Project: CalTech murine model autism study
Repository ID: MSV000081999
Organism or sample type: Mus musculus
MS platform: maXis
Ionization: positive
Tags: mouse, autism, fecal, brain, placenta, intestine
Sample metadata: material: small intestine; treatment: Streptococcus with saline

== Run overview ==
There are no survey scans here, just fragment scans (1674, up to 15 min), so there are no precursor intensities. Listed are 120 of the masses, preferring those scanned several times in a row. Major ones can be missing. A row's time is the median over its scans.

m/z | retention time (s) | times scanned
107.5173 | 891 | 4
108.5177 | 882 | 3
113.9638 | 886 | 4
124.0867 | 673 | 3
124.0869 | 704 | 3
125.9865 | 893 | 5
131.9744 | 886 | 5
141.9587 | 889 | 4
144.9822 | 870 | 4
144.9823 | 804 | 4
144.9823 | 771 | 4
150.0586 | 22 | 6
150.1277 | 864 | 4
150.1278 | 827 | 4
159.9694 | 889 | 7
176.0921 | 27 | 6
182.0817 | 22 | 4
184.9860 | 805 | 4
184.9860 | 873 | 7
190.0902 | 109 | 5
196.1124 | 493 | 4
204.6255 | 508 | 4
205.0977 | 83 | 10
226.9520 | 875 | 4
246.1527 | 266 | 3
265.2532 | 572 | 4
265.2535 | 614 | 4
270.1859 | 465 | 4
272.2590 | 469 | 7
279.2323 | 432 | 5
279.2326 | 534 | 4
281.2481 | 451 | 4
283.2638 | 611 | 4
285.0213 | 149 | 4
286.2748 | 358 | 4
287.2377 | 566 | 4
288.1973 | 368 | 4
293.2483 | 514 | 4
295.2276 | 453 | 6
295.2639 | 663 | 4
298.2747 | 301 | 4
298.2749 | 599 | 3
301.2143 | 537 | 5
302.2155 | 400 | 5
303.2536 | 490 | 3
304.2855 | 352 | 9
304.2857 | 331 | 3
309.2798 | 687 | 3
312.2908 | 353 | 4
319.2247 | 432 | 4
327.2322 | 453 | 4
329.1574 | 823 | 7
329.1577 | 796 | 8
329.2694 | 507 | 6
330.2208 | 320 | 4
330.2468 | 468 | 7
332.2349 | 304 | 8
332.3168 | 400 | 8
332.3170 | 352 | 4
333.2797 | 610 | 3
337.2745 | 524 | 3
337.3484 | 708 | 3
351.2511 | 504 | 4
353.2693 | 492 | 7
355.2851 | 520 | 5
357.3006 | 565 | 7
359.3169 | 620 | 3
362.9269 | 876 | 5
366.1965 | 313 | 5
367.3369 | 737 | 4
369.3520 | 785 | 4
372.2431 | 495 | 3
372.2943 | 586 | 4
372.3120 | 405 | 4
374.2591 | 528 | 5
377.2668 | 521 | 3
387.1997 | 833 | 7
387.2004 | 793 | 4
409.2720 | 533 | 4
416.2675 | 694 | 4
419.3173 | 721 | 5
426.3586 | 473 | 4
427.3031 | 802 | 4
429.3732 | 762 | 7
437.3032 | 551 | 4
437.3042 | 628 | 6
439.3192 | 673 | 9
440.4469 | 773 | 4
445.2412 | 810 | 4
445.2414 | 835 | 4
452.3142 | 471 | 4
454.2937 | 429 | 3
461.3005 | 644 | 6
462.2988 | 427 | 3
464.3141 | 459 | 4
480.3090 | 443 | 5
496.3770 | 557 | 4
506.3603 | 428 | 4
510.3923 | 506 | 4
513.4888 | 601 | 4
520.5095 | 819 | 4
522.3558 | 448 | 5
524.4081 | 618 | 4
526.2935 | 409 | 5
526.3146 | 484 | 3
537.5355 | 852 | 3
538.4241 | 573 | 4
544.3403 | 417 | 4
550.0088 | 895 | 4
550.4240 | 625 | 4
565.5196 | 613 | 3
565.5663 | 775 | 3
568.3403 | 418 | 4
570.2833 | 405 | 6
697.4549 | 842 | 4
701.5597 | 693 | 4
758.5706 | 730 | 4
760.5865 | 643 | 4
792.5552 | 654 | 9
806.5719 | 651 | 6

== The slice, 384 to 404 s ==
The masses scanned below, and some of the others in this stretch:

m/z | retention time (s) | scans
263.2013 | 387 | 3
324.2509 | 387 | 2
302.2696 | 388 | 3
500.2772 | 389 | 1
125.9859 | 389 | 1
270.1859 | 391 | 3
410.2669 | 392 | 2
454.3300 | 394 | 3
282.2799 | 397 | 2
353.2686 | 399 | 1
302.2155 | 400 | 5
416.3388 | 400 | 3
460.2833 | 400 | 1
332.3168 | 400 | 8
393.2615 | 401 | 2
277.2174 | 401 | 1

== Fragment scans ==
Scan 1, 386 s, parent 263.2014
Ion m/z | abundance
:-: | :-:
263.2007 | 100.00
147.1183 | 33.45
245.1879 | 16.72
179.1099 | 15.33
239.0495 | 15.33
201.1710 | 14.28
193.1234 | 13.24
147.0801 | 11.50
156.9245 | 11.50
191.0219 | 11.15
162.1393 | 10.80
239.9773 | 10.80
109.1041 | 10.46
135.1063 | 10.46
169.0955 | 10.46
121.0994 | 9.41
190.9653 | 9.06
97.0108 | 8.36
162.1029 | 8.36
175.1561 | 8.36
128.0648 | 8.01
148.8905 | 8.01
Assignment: Ion formula probably C17H27O2+.

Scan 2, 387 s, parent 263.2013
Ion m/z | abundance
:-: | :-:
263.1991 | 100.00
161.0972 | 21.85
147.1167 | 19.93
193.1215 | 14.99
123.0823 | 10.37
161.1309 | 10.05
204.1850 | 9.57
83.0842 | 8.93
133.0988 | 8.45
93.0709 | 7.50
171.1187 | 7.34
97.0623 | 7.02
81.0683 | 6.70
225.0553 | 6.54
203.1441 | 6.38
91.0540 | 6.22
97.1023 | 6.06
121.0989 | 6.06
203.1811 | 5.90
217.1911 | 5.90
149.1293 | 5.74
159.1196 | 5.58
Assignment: Composition C17H27O2+; not identified further.

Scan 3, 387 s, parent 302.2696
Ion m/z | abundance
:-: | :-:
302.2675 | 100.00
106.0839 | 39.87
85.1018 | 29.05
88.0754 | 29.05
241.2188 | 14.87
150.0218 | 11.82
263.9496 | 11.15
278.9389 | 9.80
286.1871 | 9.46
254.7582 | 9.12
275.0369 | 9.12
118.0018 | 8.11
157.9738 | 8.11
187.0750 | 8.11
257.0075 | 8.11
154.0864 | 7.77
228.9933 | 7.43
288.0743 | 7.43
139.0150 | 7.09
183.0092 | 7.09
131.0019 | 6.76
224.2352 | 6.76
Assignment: Ion formula probably C17H36NO3+.

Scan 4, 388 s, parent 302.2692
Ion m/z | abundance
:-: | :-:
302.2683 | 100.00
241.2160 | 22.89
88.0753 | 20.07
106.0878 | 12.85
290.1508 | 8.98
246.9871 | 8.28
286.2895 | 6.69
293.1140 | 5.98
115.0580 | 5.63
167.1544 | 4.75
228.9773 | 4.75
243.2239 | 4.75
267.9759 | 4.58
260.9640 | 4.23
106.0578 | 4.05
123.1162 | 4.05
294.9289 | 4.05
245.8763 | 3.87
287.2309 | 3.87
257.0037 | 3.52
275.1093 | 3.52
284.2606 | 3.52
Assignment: C17H36NO3+; most likely C17H35NO3 as [M+H]+. No structure assigned.

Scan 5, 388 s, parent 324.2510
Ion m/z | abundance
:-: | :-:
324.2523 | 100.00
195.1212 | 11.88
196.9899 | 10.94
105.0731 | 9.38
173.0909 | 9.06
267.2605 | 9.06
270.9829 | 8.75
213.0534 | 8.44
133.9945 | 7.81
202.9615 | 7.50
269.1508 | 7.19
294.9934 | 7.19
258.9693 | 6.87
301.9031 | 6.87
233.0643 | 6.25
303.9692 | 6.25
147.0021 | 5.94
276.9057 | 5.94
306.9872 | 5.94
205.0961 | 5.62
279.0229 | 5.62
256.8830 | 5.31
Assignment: Appears at about the same time as scan 4, and together they fit one molecule, C17H35NO3, as [M+H]+ there and [M+Na]+ here. That would make the ion C17H35NNaO3+.

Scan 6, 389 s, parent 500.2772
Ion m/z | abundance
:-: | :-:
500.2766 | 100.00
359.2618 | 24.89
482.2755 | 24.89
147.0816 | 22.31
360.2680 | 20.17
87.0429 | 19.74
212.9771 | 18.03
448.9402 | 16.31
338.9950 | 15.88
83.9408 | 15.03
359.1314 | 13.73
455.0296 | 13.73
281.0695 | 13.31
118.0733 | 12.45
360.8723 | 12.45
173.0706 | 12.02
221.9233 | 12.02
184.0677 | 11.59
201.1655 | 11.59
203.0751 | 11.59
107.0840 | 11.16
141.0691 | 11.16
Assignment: Ion formula probably C25H43NO7P+. A better scan would help confirm this. Much of the strong signal is not assigned to this ion.

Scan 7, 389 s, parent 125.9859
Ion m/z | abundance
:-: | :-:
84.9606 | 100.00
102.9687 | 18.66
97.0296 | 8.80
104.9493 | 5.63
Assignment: Reads as inorganic or metal-containing ion.

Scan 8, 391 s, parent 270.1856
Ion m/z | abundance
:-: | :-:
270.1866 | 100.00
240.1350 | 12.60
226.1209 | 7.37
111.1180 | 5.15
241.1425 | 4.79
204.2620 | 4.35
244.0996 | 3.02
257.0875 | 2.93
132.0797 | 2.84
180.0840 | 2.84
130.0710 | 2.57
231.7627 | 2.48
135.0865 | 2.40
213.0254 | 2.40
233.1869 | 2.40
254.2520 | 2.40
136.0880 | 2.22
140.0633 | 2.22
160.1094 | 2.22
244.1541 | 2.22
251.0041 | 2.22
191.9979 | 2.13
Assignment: Ion formula probably C18H24NO+.

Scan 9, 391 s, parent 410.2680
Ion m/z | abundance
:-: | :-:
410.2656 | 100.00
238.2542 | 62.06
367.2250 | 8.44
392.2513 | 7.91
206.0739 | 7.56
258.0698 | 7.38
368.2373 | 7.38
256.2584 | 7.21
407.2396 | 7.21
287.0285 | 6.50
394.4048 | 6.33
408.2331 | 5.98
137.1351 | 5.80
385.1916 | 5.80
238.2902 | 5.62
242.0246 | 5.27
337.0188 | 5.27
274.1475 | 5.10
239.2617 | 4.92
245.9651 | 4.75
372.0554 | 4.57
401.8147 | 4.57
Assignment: Ion formula probably C19H41NO6P+.

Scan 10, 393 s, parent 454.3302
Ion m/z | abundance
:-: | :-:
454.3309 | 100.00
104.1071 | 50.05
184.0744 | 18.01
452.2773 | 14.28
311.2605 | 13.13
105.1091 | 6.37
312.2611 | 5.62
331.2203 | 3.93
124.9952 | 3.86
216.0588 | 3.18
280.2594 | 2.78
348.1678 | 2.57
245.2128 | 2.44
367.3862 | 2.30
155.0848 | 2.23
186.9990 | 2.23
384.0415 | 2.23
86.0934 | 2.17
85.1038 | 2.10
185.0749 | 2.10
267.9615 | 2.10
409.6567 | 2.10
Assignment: Composition C22H49NO6P+; not identified further. A better scan would help confirm this.

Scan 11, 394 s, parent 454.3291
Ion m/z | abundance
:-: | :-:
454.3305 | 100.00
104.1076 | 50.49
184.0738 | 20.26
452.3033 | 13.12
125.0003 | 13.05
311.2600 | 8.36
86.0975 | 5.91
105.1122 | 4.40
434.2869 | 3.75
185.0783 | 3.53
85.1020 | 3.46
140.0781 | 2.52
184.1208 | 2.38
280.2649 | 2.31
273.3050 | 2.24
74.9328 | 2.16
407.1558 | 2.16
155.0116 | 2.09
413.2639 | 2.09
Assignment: Probably LPC O-14:0, C22H48NO6P, as [M+H]+.
Peak formulas, by exact mass: 85.1020: C6H13+; 104.1076: C5H14NO+; 125.0003: C2H6O4P+; 184.0738: C5H15NO4P+; 454.3305: C22H49NO6P+ precursor

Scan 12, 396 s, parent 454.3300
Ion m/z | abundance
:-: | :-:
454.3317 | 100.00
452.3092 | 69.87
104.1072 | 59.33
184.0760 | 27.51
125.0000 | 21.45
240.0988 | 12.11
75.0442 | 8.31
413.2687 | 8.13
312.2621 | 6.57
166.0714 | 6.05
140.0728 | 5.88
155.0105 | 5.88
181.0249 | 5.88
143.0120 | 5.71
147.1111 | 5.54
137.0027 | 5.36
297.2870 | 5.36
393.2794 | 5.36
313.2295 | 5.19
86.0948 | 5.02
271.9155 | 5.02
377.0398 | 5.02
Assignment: Composition C22H49NO6P+; not identified further.

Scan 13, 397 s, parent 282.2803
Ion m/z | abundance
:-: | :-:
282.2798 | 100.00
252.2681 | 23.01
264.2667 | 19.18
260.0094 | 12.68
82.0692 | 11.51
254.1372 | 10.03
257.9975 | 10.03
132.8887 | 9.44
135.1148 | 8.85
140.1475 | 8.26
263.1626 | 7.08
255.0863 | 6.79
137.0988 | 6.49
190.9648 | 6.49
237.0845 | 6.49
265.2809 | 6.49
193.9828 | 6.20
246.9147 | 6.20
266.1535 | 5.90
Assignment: Ion formula probably C18H36NO+. A better scan would help confirm this.

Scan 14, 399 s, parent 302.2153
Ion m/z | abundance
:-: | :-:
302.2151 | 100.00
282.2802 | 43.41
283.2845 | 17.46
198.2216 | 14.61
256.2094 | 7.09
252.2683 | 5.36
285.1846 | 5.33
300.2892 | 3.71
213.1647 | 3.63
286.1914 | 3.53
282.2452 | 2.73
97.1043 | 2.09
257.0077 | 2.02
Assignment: Ion formula probably C16H32NO2S+. A better scan would help confirm this.

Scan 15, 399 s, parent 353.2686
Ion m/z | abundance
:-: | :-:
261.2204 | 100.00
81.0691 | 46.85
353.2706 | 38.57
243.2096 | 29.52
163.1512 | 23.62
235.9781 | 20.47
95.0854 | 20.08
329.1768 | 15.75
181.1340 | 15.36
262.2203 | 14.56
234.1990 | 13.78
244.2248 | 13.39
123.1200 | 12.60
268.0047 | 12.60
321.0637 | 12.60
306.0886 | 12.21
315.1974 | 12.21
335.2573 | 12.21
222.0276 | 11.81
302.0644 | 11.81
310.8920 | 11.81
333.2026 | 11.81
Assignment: A weak lead: MG 18:3, C21H36O4, [M+H]+. Much of the strong signal is not assigned to this ion.

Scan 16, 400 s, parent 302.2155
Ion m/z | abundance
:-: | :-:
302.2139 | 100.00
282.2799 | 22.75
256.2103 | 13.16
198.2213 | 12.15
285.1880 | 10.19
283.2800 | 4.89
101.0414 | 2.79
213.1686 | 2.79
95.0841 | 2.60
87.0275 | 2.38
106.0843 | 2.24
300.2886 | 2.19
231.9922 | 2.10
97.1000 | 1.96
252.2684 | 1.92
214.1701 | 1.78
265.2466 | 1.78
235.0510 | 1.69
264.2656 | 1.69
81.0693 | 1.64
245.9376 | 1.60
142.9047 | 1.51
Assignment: Ion formula probably C16H32NO2S+.
Peak formulas, by exact mass: 81.0693: C6H9+; 101.0414: C5H9S+; 198.2213: C13H28N+; 256.2103: C15H30NS+ (CH2O2 lost); 285.1880: C16H29O2S+ (NH3 lost); 302.2139: C16H32NO2S+ precursor
Chance of each structure for C16H31NO2S [M+H]+: 2-dodecyl-1,3-thiazolidine-4-carboxylic acid, CCCCCCCCCCCCC1NC(C(=O)O)CS1 0.38; none of these 0.62

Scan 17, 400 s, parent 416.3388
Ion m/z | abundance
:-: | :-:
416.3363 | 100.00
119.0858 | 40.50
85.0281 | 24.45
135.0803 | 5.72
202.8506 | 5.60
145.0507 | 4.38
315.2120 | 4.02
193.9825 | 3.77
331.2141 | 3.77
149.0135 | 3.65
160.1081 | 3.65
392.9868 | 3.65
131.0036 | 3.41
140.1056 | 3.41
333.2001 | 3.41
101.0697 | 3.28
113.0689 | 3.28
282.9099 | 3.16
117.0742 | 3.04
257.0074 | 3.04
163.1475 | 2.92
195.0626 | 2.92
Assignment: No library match. Ranked ion formulas (unconfirmed): C23H46NO5+ 0.32. Low-mass fragments fit 163.1475 C12H19+, 160.1081 C6H14N3O2+, 145.0507 C7H5N4+, 135.0803 C9H11O+, 119.0858 C9H11+, 85.0281 C4H5O2+.

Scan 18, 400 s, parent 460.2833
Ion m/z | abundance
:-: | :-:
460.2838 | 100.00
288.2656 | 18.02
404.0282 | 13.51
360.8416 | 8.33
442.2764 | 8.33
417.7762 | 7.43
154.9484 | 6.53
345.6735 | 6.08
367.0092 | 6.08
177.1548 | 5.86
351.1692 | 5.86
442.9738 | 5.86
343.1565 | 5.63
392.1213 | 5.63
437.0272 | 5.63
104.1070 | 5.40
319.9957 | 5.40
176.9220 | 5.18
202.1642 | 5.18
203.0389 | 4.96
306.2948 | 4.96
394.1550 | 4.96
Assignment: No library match. Formula: undetermined. Low-mass fragments fit 104.1070 C5H14NO+. Possible markers: 104.1070 (choline).

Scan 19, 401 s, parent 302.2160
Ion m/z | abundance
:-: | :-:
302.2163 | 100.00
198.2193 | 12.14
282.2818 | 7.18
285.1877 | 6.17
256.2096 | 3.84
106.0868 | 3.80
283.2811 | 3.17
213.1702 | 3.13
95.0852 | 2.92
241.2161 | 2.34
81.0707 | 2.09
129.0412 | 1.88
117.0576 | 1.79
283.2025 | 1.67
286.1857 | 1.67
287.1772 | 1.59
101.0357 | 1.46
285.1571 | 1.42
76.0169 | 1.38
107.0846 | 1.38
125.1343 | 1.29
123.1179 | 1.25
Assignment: Ion formula probably C16H32NO2S+. A better scan would help confirm this.

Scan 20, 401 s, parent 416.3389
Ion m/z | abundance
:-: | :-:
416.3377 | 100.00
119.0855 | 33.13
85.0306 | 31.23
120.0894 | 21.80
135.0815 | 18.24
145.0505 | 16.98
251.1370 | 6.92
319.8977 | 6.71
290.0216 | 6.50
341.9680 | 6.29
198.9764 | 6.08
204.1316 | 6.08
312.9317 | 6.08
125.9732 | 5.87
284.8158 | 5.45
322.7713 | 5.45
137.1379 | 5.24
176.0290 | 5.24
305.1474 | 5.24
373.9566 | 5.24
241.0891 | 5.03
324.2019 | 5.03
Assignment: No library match. Formula: undetermined. Low-mass fragments fit 119.0855 C9H11+.

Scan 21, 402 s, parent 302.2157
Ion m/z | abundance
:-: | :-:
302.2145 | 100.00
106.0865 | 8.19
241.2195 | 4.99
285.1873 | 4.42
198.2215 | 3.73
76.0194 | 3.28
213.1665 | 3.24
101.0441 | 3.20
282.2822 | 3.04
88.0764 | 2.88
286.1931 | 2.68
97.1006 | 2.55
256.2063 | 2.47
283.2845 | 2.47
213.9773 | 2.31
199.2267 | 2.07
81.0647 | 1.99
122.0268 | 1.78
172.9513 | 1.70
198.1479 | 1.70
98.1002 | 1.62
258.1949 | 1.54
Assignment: Ion formula probably C16H32NO2S+. A better scan would help confirm this.

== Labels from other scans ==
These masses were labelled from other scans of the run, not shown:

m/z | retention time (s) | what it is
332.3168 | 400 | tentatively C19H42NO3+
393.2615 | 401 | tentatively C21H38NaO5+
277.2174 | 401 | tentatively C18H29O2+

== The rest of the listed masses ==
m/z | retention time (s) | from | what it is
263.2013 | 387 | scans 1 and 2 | tentatively C17H27O2+
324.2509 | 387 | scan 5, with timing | probably [M+Na]+ of the molecule that gives 302.2696 (C17H35NO3)
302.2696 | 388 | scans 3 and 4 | probably C17H35NO3 [M+H]+
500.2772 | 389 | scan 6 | tentatively C25H43NO7P+ (the spectrum may be mixed)
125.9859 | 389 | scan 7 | probably an inorganic or metal-containing ion
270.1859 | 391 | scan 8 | tentatively C18H24NO+
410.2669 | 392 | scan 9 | tentatively C19H41NO6P+
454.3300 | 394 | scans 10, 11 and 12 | likely LPC O-14:0, C22H48NO6P [M+H]+
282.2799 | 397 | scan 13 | tentatively C18H36NO+
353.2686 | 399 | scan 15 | tentatively MG 18:3, C21H36O4 [M+H]+ (the spectrum may be mixed)
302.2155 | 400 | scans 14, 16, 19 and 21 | tentatively C16H32NO2S+
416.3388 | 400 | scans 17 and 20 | not assigned
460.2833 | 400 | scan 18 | not assigned

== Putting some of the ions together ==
- At 388 s, 2 masses probably come from one molecule, C17H35NO3: 302.2696 [M+H]+ and 324.2509 [M+Na]+.